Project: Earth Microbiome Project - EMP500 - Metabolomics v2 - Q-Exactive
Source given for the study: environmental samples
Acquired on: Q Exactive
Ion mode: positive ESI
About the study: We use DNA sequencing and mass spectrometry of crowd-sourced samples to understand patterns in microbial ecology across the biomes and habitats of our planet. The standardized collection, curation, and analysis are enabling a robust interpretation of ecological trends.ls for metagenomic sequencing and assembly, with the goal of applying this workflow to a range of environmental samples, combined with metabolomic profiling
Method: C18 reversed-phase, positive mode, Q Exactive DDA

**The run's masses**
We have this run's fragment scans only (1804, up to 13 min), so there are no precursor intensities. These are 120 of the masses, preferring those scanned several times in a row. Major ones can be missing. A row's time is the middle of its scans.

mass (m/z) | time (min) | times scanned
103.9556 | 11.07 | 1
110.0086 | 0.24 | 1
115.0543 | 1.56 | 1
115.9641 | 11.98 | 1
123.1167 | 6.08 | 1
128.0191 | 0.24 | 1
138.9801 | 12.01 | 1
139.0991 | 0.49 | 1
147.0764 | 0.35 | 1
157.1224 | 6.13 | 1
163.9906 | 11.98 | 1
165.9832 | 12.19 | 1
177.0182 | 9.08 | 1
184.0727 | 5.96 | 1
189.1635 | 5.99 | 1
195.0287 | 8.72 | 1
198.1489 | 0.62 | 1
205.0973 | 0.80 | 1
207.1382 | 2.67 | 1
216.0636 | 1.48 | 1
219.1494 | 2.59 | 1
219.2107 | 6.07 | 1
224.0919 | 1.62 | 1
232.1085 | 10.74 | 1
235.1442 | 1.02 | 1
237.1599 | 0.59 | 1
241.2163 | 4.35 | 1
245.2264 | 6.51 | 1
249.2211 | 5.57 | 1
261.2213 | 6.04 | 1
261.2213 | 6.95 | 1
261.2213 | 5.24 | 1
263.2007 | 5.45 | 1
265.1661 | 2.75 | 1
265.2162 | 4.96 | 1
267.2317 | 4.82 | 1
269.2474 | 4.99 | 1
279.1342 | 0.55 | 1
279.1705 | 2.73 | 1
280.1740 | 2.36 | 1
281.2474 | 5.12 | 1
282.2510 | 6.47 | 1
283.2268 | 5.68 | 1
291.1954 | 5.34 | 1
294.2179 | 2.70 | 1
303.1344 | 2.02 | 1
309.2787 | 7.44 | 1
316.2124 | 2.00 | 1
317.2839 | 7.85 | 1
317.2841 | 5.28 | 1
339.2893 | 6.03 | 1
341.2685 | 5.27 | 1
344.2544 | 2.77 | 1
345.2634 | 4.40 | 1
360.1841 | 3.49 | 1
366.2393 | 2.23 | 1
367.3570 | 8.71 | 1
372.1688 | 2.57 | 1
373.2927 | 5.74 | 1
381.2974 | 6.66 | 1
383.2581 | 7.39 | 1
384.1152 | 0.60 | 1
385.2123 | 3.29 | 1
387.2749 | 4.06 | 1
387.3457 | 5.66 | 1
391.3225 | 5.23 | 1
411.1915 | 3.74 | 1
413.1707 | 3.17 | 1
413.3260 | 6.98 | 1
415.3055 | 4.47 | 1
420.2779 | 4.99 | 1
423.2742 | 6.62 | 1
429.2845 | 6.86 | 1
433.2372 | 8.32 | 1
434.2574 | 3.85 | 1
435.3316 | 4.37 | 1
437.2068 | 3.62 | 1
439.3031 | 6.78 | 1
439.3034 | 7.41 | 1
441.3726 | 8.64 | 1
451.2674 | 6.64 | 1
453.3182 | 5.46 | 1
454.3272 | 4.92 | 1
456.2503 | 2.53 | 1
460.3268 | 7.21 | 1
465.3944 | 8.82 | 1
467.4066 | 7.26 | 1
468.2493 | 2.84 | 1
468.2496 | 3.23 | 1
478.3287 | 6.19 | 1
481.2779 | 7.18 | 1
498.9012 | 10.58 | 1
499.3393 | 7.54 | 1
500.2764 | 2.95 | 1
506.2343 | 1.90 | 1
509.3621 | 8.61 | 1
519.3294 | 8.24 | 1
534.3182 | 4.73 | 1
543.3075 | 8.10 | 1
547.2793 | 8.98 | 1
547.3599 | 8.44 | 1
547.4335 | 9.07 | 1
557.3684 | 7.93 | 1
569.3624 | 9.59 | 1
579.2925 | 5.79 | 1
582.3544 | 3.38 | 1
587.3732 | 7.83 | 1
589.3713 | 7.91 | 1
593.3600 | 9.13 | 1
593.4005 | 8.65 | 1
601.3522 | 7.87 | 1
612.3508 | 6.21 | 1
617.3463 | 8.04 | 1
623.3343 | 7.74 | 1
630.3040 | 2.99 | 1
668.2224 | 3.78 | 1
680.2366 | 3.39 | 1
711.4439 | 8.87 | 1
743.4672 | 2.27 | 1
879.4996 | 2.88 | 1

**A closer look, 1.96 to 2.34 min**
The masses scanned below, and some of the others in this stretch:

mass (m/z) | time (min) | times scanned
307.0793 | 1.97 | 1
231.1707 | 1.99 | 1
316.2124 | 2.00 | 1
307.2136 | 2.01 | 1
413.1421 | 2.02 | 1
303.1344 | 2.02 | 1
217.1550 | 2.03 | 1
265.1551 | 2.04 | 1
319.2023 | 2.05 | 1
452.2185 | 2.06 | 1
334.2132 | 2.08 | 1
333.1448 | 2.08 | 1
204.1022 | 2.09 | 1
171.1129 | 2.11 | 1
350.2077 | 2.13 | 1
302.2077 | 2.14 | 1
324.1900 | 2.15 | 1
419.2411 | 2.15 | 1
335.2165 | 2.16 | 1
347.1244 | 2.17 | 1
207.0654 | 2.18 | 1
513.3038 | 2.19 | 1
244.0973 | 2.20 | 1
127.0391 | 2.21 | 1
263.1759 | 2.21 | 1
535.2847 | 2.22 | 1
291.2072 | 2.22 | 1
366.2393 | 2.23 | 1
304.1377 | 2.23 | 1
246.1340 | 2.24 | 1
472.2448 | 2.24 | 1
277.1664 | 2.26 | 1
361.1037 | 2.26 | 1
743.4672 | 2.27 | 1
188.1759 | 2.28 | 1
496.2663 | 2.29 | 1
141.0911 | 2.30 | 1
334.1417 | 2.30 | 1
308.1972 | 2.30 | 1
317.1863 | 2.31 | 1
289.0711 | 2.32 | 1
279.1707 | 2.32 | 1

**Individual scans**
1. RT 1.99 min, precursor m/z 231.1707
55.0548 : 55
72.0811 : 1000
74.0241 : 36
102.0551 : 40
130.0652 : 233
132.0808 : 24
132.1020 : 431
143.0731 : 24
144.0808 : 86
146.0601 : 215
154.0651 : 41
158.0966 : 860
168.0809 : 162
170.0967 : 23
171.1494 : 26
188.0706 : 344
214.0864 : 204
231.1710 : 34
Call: C11H23N2O3+; most likely C11H22N2O3 as [M+H]+. No structure assigned. Some main peaks are unassigned, so the spectrum may be mixed.

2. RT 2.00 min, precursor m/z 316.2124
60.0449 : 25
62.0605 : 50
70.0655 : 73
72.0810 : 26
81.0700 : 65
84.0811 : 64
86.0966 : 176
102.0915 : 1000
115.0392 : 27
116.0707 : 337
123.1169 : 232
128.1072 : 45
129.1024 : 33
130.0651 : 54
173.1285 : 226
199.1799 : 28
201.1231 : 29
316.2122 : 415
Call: C16H30NO5+; most likely C16H29NO5 as [M+H]+. No structure assigned. This scan alone may not settle the call. Confidence 0.78.
Annotated peaks:
  m/z 62.0605 C2H8NO+
  m/z 70.0655 C4H8N+
  m/z 81.0700 C6H9+
  m/z 84.0811 C5H10N+
  m/z 86.0966 C5H12N+
  m/z 102.0915 C5H12NO+
  m/z 116.0707 C5H10NO2+
  m/z 123.1169 C9H15+ loss of C7H15NO5
  m/z 128.1072 C7H14NO+ loss of C9H16O4
  m/z 130.0651 C9H8N+
  m/z 316.2122 precursor

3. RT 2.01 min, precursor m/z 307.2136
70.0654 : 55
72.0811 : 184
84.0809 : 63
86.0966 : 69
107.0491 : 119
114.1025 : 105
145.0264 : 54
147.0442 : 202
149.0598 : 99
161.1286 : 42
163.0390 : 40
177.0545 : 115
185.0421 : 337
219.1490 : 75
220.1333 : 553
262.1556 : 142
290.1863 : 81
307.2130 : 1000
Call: Precursor loses NH3 to 290.1863, C2H7N to 262.1556. Small ions: 161.1286 C7H17N2O2+, 114.1025 C5H12N3+, 107.0491 C7H7O+, 86.0966 C5H12N+, 84.0809 C5H10N+, 72.0811 C4H10N+, 70.0654 C4H8N+.

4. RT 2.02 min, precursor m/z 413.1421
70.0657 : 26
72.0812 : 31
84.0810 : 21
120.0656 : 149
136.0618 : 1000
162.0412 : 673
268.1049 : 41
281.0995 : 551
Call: Likely N6-Threonylcarbamoyladenosine, CC(O)C(NC(=O)Nc1ncnc2c1ncn2C1OC(CO)C(O)C1O)C(=O)O (C15H20N6O8, [M+H]+). Confidence 0.76. Likely class: Purine nucleosides.
Annotated peaks:
  m/z 120.0656 C4H10NO3+
  m/z 136.0618 C5H6N5+ protonated adenine
  m/z 162.0412 C6H4N5O+
  m/z 268.1049 C10H14N5O4+ loss of C5H7NO4
  m/z 281.0995 C10H13N6O4+ loss of C5H8O4
Structure candidates for C15H20N6O8 [M+H]+, most likely first:
  N6-Threonylcarbamoyladenosine, CC(O)C(NC(=O)Nc1ncnc2c1ncn2C1OC(CO)C(O)C1O)C(=O)O, p=76%
  something else, p=24%

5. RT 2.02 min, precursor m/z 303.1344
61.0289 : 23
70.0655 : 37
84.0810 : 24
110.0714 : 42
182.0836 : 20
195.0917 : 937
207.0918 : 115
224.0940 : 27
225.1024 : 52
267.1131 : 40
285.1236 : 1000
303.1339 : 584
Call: Tentatively Aspergillspin B, OCC(O)C(O)CC(O)c1nccc2c1[nH]c1ccccc12 (C16H18N2O4, [M+H]+). Confidence 0.61. Likely class: Harmala alkaloids.
Annotated peaks:
  m/z 195.0917 C13H11N2+ loss of C3H8O4
  m/z 207.0918 C14H11N2+
  m/z 225.1024 C14H13N2O+ loss of C2H6O3
  m/z 285.1236 C16H17N2O3+ loss of H2O
  m/z 303.1339 precursor
Structure candidates for C16H18N2O4 [M+H]+, most likely first:
  Aspergillspin B, OCC(O)C(O)CC(O)c1nccc2c1[nH]c1ccccc12, p=61%
  something else, p=39%

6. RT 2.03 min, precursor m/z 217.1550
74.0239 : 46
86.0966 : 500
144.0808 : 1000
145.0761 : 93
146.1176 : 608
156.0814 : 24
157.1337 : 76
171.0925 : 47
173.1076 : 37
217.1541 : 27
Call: C10H21N2O3+; most likely C10H20N2O3 as [M+H]+. No structure assigned. Confidence 0.71. Likely class: Carboxylic acids and derivatives.
Annotated peaks:
  m/z 74.0239 C2H4NO2+ loss of C8H17NO
  m/z 86.0966 C5H12N+ loss of C5H9NO3
  m/z 146.1176 C7H16NO2+ loss of C3H5NO
  m/z 157.1337 C8H17N2O+ loss of C2H4O2
  m/z 217.1541 precursor

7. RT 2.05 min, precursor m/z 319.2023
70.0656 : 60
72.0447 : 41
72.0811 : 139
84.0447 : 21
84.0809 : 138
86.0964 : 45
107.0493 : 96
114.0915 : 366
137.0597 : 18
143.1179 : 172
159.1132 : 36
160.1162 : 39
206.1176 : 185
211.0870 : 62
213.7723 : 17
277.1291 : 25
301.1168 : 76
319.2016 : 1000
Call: Small ions: 159.1132 C7H15N2O2+, 143.1179 C7H15N2O+, 114.0915 C6H12NO+, 107.0493 C7H7O+, 86.0964 C5H12N+, 84.0809 C5H10N+, 84.0447 C4H6NO+, 72.0811 C4H10N+, 72.0447 C3H6NO+, 70.0656 C4H8N+. Ranked ion formulas (unconfirmed): C18H27N2O3+ 0.20.

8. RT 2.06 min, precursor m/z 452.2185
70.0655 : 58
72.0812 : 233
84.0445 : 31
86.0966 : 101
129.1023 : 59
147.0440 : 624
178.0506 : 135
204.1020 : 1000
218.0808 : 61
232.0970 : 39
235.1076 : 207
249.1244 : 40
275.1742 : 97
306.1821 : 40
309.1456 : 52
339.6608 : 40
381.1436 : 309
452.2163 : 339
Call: Best ion formula, uncertain: C25H30N3O5+. Confidence 0.84.
Annotated peaks:
  m/z 70.0655 C4H8N+
  m/z 72.0812 C4H10N+
  m/z 86.0966 C5H12N+
  m/z 129.1023 C6H13N2O+
  m/z 147.0440 C9H7O2+
  m/z 178.0506 C9H8NO3+
  m/z 204.1020 C12H14NO2+
  m/z 218.0808 C12H12NO3+
  m/z 235.1076 C12H15N2O3+
  m/z 306.1821 C16H24N3O3+ loss of C9H6O2
  m/z 381.1436 C21H21N2O5+ loss of C4H9N
  m/z 452.2163 precursor

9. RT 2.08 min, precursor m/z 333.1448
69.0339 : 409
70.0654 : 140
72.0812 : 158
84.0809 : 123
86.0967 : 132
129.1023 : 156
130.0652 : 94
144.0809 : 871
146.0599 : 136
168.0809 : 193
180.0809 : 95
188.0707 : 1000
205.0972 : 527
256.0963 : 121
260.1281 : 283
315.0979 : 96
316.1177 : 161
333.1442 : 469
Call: C17H21N2O5+; most likely C17H20N2O5 as [M+H]+. No structure assigned. Confidence 0.81.
Annotated peaks:
  m/z 69.0339 C4H5O+
  m/z 70.0654 C4H8N+
  m/z 72.0812 C4H10N+
  m/z 84.0809 C5H10N+
  m/z 86.0967 C5H12N+
  m/z 129.1023 C6H13N2O+
  m/z 130.0652 C9H8N+
  m/z 144.0809 C10H10N+ loss of C7H11NO5
  m/z 146.0599 C9H8NO+ loss of C8H13NO4
  m/z 168.0809 C12H10N+ loss of C5H11NO5
  m/z 180.0809 C13H10N+ loss of C4H11NO5
  m/z 188.0707 C11H10NO2+ loss of C6H11NO3
  m/z 205.0972 C11H13N2O2+ loss of C6H8O3
  m/z 256.0963 C15H14NO3+ loss of C2H7NO2
  m/z 260.1281 C15H18NO3+ loss of C2H3NO2
  m/z 316.1177 C17H18NO5+ loss of NH3
  m/z 333.1442 precursor
Structure candidates for C17H20N2O5 [M+H]+, most likely first:
  CC(CCC(=O)O)C(=O)NC(Cc1c[nH]c2ccccc12)C(=O)O, p=8%
  CC(CCC(=O)NC(Cc1c[nH]c2ccccc12)C(=O)O)C(=O)O, p=7%
  CCOC(=O)CCC(=O)NC(Cc1c[nH]c2ccccc12)C(=O)O, p=4%
  something else, p=81%

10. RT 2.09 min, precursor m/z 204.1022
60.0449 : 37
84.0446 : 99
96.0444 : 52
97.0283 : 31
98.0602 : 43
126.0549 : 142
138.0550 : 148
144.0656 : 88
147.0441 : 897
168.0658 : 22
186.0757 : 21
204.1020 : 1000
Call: Best ion formula, uncertain: C12H14NO2+. This ion alone may not settle the call. Confidence 0.69.
Annotated peaks:
  m/z 60.0449 C2H6NO+ loss of C10H8O
  m/z 84.0446 C4H6NO+ loss of C8H8O
  m/z 96.0444 C5H6NO+ loss of C7H8O
  m/z 98.0602 C5H8NO+ loss of C7H6O
  m/z 126.0549 C6H8NO2+ loss of C6H6
  m/z 138.0550 C7H8NO2+ loss of C5H6
  m/z 147.0441 C9H7O2+ loss of C3H7N
  m/z 204.1020 precursor

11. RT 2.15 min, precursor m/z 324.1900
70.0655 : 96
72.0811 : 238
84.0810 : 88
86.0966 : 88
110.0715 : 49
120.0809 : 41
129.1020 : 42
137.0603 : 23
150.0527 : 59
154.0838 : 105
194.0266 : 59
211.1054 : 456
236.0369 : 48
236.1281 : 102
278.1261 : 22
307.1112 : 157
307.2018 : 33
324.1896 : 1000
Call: C14H27N3NaO4+; most likely C14H27N3O4 as [M+Na]+. No structure assigned. Confidence 0.90.
Annotated peaks:
  m/z 70.0655 C4H8N+
  m/z 72.0811 C4H10N+
  m/z 84.0810 C5H10N+
  m/z 86.0966 C5H12N+
  m/z 110.0715 C5H8N3+
  m/z 120.0809 C8H10N+
  m/z 129.1020 C6H13N2O+ loss of C8H14NNaO3
  m/z 137.0603 C8H9O2+
  m/z 150.0527 C6H9NNaO2+ loss of C8H18N2O2
  m/z 154.0838 C6H13NNaO2+ loss of C8H14N2O2
  m/z 211.1054 C8H16N2NaO3+ loss of C6H11NO
  m/z 236.1281 C13H18NO3+
  m/z 324.1896 precursor

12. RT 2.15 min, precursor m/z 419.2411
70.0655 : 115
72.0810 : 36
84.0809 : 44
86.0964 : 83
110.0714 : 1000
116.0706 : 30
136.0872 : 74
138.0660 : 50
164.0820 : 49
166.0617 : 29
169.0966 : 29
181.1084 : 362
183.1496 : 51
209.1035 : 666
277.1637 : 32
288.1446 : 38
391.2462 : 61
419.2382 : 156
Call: Small ions: 138.0660 C6H8N3O+, 136.0872 C7H10N3+, 110.0714 C5H8N3+, 86.0964 C5H12N+, 70.0655 C4H8N+.

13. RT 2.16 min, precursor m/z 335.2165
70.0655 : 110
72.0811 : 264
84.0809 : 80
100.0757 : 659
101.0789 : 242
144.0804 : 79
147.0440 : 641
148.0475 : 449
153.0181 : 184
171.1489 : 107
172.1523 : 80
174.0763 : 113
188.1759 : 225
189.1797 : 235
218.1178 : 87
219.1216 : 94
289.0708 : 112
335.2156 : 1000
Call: Small ions: 174.0763 C7H12NO4+, 171.1489 C9H19N2O+, 144.0804 C10H10N+, 100.0757 C5H10NO+, 84.0809 C5H10N+, 72.0811 C4H10N+, 70.0655 C4H8N+.

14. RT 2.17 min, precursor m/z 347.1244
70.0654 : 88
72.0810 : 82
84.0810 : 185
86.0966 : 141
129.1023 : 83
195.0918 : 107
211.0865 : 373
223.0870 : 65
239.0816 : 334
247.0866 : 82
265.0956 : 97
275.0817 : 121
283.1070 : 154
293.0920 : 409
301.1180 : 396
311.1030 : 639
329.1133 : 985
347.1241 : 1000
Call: Best ion formula, uncertain: C17H19N2O6+. Confidence 0.69.
Annotated peaks:
  m/z 70.0654 C4H8N+
  m/z 72.0810 C4H10N+
  m/z 84.0810 C5H10N+
  m/z 86.0966 C5H12N+
  m/z 129.1023 C6H13N2O+
  m/z 195.0918 C13H11N2+ loss of C4H8O6
  m/z 211.0865 C13H11N2O+ loss of C4H8O5
  m/z 223.0870 C14H11N2O+ loss of C3H8O5
  m/z 239.0816 C14H11N2O2+ loss of C3H8O4
  m/z 247.0866 C16H11N2O+
  m/z 275.0817 C17H11N2O2+
  m/z 283.1070 C16H15N2O3+ loss of CH2O2 + H2O
  m/z 293.0920 C17H13N2O3+ loss of 3 H2O
  m/z 301.1180 C16H17N2O4+ loss of CH2O2
  m/z 311.1030 C17H15N2O4+ loss of 2 H2O
  m/z 329.1133 C17H17N2O5+ loss of H2O
  m/z 347.1241 precursor
Structure candidates for C17H18N2O6 [M+H]+, most likely first:
  O=C(O)c1cc2c([nH]c3ccccc32)c(C(O)CC(O)C(O)CO)n1 (in silico), p=11%
  something else, p=89%

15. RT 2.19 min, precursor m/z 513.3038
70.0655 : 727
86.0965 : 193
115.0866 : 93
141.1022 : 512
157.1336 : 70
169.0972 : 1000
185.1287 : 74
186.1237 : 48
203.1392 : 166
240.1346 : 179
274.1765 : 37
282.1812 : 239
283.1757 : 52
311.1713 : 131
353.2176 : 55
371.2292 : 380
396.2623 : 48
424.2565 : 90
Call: Best ion formula, uncertain: C23H41N6O7+. Confidence 0.78.
Annotated peaks:
  m/z 70.0655 C4H8N+
  m/z 86.0965 C5H12N+
  m/z 115.0866 C5H11N2O+
  m/z 141.1022 C7H13N2O+
  m/z 157.1336 C8H17N2O+
  m/z 169.0972 C8H13N2O2+
  m/z 185.1287 C9H17N2O2+
  m/z 186.1237 C8H16N3O2+
  m/z 203.1392 C9H19N2O3+
  m/z 240.1346 C11H18N3O3+
  m/z 282.1812 C14H24N3O3+
  m/z 311.1713 C14H23N4O4+
  m/z 353.2176 C17H29N4O4+ loss of C6H12N2O3
  m/z 371.2292 C17H31N4O5+ loss of C6H10N2O2
  m/z 424.2565 C20H34N5O5+ loss of C3H7NO2

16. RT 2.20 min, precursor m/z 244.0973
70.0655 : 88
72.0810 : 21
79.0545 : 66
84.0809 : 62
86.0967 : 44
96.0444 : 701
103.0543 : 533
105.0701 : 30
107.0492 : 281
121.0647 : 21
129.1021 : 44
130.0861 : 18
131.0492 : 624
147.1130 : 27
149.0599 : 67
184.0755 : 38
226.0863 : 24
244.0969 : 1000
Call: Ion formula C14H14NO3+; adduct and structure open. Confidence 0.94.
Annotated peaks:
  m/z 70.0655 C4H8N+ loss of C10H6O3
  m/z 79.0545 C6H7+ loss of C8H7NO3
  m/z 96.0444 C5H6NO+ loss of C9H8O2
  m/z 103.0543 C8H7+ loss of C6H7NO3
  m/z 105.0701 C8H9+ loss of C6H5NO3
  m/z 107.0492 C7H7O+ loss of C7H7NO2
  m/z 131.0492 C9H7O+ loss of C5H7NO2
  m/z 149.0599 C9H9O2+ loss of C5H5NO
  m/z 184.0755 C12H10NO+ loss of C2H4O2
  m/z 244.0969 precursor

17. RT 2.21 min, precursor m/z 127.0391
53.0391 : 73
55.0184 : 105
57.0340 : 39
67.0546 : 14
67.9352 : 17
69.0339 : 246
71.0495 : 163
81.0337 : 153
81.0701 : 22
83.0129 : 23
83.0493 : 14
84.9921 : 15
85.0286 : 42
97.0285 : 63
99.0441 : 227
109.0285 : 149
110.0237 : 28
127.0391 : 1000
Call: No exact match. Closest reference: Monomethyl glutaric acid, COC(=O)CCCC(=O)O ([M+H-H2O]+ 129.0546), shifted by -2.0157 (-H2). That gives C6H7O3+. The scaffold is a hypothesis.
Annotated peaks:
  m/z 53.0391 C4H5+ loss of C2H2O3
  m/z 55.0184 C3H3O+ loss of C3H4O2
  m/z 57.0340 C3H5O+ loss of C3H2O2
  m/z 69.0339 C4H5O+ loss of C2H2O2
  m/z 71.0495 C4H7O+ loss of C2O2
  m/z 81.0337 C5H5O+ loss of CH2O2
  m/z 83.0129 C4H3O2+ loss of C2H4O
  m/z 83.0493 C5H7O+ loss of CO2
  m/z 85.0286 C4H5O2+ loss of C2H2O
  m/z 97.0285 C5H5O2+ loss of CH2O
  m/z 99.0441 C5H7O2+ loss of CO
  m/z 109.0285 C6H5O2+ loss of H2O
  m/z 127.0391 precursor

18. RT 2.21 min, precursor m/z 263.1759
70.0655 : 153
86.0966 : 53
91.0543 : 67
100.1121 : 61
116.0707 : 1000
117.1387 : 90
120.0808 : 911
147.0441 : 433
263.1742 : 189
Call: Best ion formula, uncertain: C15H23N2O2+. Confidence 0.63.
Annotated peaks:
  m/z 70.0655 C4H8N+ loss of C11H15NO2
  m/z 86.0966 C5H12N+ loss of C10H11NO2
  m/z 91.0543 C7H7+ loss of C8H16N2O2
  m/z 100.1121 C6H14N+ loss of C9H9NO2
  m/z 116.0707 C5H10NO2+ loss of C10H13N
  m/z 117.1387 C6H17N2+ loss of C9H6O2
  m/z 120.0808 C8H10N+ loss of C7H13NO2
  m/z 147.0441 C9H7O2+ loss of C6H16N2
  m/z 263.1742 precursor

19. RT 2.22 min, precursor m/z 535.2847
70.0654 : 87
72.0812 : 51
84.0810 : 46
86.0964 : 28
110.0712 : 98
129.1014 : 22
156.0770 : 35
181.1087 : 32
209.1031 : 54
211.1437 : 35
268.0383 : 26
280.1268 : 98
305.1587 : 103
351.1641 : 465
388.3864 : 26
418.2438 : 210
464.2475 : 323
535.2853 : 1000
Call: Best ion formula, uncertain: C23H40N6NaO7+. This ion alone may not settle the call. Confidence 0.77.
Annotated peaks:
  m/z 70.0654 C4H8N+
  m/z 72.0812 C4H10N+
  m/z 84.0810 C5H10N+
  m/z 86.0964 C5H12N+
  m/z 110.0712 C5H8N3+
  m/z 129.1014 C6H13N2O+
  m/z 156.0770 C6H10N3O2+
  m/z 181.1087 C8H13N4O+
  m/z 209.1031 C9H13N4O2+
  m/z 211.1437 C11H19N2O2+
  m/z 280.1268 C11H19N3NaO4+
  m/z 351.1641 C14H24N4NaO5+ loss of C9H16N2O2
  m/z 464.2475 C20H35N5NaO6+ loss of C3H5NO
  m/z 535.2853 precursor

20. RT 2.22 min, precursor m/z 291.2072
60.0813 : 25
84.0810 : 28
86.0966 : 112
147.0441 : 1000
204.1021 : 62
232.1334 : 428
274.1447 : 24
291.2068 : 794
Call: Precursor loses C3H9N to 232.1334. Ranked ion formulas (unconfirmed): C17H27N2O2+ 0.77. If right, neutral C17H26N2O2, [M+H]+. Under C17H27N2O2+: fragments: 232.1334 C14H18NO2+, 204.1021 C12H14NO2+, 147.0441 C9H7O2+, 86.0966 C5H12N+.

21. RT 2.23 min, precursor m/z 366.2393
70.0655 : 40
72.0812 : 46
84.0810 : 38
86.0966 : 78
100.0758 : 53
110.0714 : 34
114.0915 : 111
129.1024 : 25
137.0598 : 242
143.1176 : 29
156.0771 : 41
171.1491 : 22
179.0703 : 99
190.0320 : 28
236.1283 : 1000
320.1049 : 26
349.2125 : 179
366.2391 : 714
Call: C19H32N3O4+; most likely C19H31N3O4 as [M+H]+. No structure assigned. Confidence 0.88.
Annotated peaks:
  m/z 72.0812 C4H10N+
  m/z 86.0966 C5H12N+
  m/z 100.0758 C5H10NO+
  m/z 114.0915 C6H12NO+
  m/z 137.0598 C8H9O2+
  m/z 156.0771 C6H10N3O2+
  m/z 179.0703 C10H11O3+ loss of C9H21N3O
  m/z 236.1283 C13H18NO3+ loss of C6H14N2O
  m/z 349.2125 C19H29N2O4+ loss of NH3
  m/z 366.2391 precursor
Structure candidates for C19H31N3O4 [M+H]+, most likely first:
  COc1cc(CCC(=O)NCCCNCCCCNC(C)=O)ccc1O (in silico), p=13%
  COc1cc(CCC(=O)NCCCCNCCCNC(C)=O)ccc1O (in silico), p=4%
  something else, p=83%

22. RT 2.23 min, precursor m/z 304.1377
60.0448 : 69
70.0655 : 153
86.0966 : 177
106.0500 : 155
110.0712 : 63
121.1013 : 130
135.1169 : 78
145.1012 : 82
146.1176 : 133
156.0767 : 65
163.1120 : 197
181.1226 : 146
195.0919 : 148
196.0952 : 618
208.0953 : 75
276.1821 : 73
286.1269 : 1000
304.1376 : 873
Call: Precursor loses H2O to 286.1269. Small ions: 163.1120 C11H15O+, 156.0767 C6H10N3O2+, 146.1176 C7H16NO2+, 145.1012 C11H13+, 110.0712 C5H8N3+, 106.0500 C3H8NO3+, 86.0966 C5H12N+, 70.0655 C4H8N+, 60.0448 C2H6NO+. Ranked ion formulas (unconfirmed): C12H19N5NaO3+ 0.15.

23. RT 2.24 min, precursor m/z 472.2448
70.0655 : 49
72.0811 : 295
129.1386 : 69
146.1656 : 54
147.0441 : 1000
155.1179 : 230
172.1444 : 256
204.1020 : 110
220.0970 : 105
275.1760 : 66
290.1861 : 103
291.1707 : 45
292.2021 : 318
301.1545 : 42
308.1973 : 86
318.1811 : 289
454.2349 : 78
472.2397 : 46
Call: Best ion formula, uncertain: C25H34N3O6+. Confidence 0.80.
Annotated peaks:
  m/z 70.0655 C4H8N+
  m/z 72.0811 C4H10N+
  m/z 129.1386 C7H17N2+
  m/z 146.1656 C7H20N3+
  m/z 147.0441 C9H7O2+
  m/z 155.1179 C8H15N2O+
  m/z 172.1444 C8H18N3O+
  m/z 204.1020 C12H14NO2+
  m/z 220.0970 C12H14NO3+
  m/z 275.1760 C16H23N2O2+ loss of C9H11NO4
  m/z 290.1861 C16H24N3O2+ loss of C9H10O4
  m/z 291.1707 C16H23N2O3+ loss of C9H11NO3
  m/z 292.2021 C16H26N3O2+ loss of C9H8O4
  m/z 301.1545 C17H21N2O3+ loss of C8H13NO3
  m/z 308.1973 C16H26N3O3+ loss of C9H8O3
  m/z 318.1811 C17H24N3O3+ loss of C8H10O3
  m/z 454.2349 C25H32N3O5+ loss of H2O
  m/z 472.2397 precursor

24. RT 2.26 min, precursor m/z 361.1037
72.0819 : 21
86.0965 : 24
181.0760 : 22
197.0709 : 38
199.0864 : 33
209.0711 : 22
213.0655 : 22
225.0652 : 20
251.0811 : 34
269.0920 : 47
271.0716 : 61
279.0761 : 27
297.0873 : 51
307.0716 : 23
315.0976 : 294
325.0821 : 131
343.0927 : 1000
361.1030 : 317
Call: Precursor loses H2O to 343.0927, 2 H2O to 325.0821, CH2O2 to 315.0976. Ranked ion formulas (unconfirmed): C17H17N2O7+ 0.76. If right, neutral C17H16N2O7, [M+H]+. Under C17H17N2O7+: fragment formulas: 343.0927 C17H15N2O6+, 325.0821 C17H13N2O5+, 315.0976 C16H15N2O5+, 297.0873 C16H13N2O4+, 271.0716 C14H11N2O4+, 269.0920 C15H13N2O3+.

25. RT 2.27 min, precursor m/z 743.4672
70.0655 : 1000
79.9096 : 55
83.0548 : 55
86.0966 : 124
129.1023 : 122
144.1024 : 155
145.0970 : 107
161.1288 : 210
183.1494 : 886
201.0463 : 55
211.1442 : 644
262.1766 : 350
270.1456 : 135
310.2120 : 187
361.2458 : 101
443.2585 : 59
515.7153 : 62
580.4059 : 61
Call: Small ions: 161.1288 C7H17N2O2+, 145.0970 C6H13N2O2+, 144.1024 C7H14NO2+, 129.1023 C6H13N2O+, 86.0966 C5H12N+, 70.0655 C4H8N+.

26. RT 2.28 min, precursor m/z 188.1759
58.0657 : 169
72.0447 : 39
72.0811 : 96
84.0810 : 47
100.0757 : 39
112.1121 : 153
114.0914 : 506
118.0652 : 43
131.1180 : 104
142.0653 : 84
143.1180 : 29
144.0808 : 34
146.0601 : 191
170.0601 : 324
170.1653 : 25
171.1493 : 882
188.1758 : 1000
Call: C9H21N3O, seen as [M+H]+. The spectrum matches N8-Acetylspermidine, CC(O)=NCCCCNCCCN (MSI level 2).
Annotated peaks:
  m/z 58.0657 C3H8N+ loss of C6H14N2O
  m/z 72.0447 C3H6NO+ loss of C6H16N2
  m/z 72.0811 C4H10N+ loss of C5H12N2O
  m/z 84.0810 C5H10N+ loss of C4H12N2O
  m/z 100.0757 C5H10NO+ loss of C4H12N2
  m/z 112.1121 C7H14N+ loss of C2H8N2O
  m/z 114.0914 C6H12NO+ loss of C3H10N2
  m/z 131.1180 C6H15N2O+ loss of C3H7N
  m/z 143.1180 C7H15N2O+ loss of C2H7N
  m/z 170.1653 C9H20N3+ loss of H2O
  m/z 171.1493 C9H19N2O+ loss of NH3
  m/z 188.1758 precursor

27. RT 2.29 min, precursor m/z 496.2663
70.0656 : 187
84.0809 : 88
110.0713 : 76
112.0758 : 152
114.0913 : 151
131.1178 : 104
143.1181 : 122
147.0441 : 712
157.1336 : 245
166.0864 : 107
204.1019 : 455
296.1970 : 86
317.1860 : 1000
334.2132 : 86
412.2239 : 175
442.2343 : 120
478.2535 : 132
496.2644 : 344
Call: Precursor loses 3 H2O to 442.2343. Small ions: 166.0864 C9H12NO2+, 157.1336 C8H17N2O+, 143.1181 C7H15N2O+, 131.1178 C6H15N2O+, 114.0913 C6H12NO+, 112.0758 C6H10NO+, 110.0713 C5H8N3+, 84.0809 C5H10N+, 70.0656 C4H8N+. Ranked ion formulas (unconfirmed): C24H38N3O8+ 0.20.

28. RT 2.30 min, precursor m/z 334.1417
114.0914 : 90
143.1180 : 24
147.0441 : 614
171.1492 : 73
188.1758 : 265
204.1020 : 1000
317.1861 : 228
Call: Small ions: 171.1492 C9H19N2O+, 114.0914 C6H12NO+.

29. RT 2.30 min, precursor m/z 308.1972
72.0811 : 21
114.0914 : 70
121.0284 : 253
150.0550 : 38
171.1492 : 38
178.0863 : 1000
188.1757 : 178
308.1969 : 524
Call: C16H26N3O3+; most likely C16H25N3O3 as [M+H]+. No structure assigned. Confidence 0.99. Likely class: Benzene and substituted derivatives.
Annotated peaks:
  m/z 114.0914 C6H12NO+ loss of C10H14N2O2
  m/z 121.0284 C7H5O2+ loss of C9H21N3O
  m/z 178.0863 C10H12NO2+ loss of C6H14N2O
  m/z 188.1757 C9H22N3O+ loss of C7H4O2
  m/z 308.1969 precursor
Structure candidates for C16H25N3O3 [M+H]+, most likely first:
  CC(=O)NCCCCNCCCNC(=O)c1ccc(O)cc1 (in silico), p=8%
  CC(=O)NCCCCNCCCNC(=O)c1ccccc1O (in silico), p=8%
  something else, p=84%

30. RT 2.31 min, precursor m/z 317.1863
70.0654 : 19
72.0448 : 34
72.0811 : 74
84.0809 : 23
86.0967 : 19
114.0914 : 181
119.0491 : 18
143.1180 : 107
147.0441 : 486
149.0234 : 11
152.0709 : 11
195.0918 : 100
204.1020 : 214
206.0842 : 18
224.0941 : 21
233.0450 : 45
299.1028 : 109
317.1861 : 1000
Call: Best ion formula, uncertain: C18H25N2O3+. This ion alone may not settle the call. Confidence 0.55.
Annotated peaks:
  m/z 72.0448 C3H6NO+
  m/z 72.0811 C4H10N+
  m/z 84.0809 C5H10N+
  m/z 114.0914 C6H12NO+
  m/z 143.1180 C7H15N2O+ loss of C11H10O2
  m/z 147.0441 C9H7O2+ loss of C9H18N2O
  m/z 204.1020 C12H14NO2+ loss of C6H11NO
  m/z 317.1861 precursor

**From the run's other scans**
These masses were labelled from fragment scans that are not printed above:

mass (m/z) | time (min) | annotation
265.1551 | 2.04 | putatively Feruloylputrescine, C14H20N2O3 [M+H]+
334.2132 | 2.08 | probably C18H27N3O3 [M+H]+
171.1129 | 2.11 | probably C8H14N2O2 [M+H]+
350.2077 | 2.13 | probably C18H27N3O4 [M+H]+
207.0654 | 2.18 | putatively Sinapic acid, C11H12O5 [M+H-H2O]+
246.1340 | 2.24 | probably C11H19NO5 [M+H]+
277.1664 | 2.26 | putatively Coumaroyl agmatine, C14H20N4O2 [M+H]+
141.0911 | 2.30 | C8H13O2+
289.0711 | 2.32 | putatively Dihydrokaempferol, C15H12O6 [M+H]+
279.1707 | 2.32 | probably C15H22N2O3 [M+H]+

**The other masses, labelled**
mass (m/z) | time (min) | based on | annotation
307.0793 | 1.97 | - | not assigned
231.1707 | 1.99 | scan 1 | probably C11H22N2O3 [M+H]+ (the spectrum may be mixed)
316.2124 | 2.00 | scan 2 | probably C16H29NO5 [M+H]+
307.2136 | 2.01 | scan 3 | not assigned
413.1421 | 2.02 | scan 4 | likely N6-Threonylcarbamoyladenosine, C15H20N6O8 [M+H]+
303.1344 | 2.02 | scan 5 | tentatively Aspergillspin B, C16H18N2O4 [M+H]+
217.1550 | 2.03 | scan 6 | probably C10H20N2O3 [M+H]+
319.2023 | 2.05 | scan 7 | not assigned
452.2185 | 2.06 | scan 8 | tentatively C25H30N3O5+
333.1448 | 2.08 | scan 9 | probably C17H20N2O5 [M+H]+
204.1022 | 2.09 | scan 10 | tentatively C12H14NO2+
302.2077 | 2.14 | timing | probably [M+H]+ of the molecule that gives 324.1900 (C14H27N3O4)
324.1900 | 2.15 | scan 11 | probably C14H27N3O4 [M+Na]+
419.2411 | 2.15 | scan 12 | not assigned
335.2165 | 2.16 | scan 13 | not assigned
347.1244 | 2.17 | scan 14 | tentatively C17H19N2O6+
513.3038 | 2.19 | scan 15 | tentatively C23H41N6O7+
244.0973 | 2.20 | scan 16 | C14H14NO3+
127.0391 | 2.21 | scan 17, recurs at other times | C6H7O3+ (perhaps background, or a peak's tail)
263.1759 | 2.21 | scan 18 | tentatively C15H23N2O2+
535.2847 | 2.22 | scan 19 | tentatively C23H40N6NaO7+
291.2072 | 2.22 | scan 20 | not assigned
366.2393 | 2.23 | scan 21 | probably C19H31N3O4 [M+H]+
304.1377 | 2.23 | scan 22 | not assigned
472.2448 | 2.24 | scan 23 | tentatively C25H34N3O6+
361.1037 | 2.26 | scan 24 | not assigned
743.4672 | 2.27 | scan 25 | not assigned
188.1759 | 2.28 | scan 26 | putatively N8-Acetylspermidine, C9H21N3O [M+H]+
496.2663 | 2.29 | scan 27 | not assigned
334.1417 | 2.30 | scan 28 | not assigned
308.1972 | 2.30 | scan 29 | probably C16H25N3O3 [M+H]+
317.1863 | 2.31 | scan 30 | tentatively C18H25N2O3+

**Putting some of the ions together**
- At 2.15 min, 2 masses probably come from one molecule, C14H27N3O4: 324.1900 [M+Na]+ and 302.2077 [M+H]+.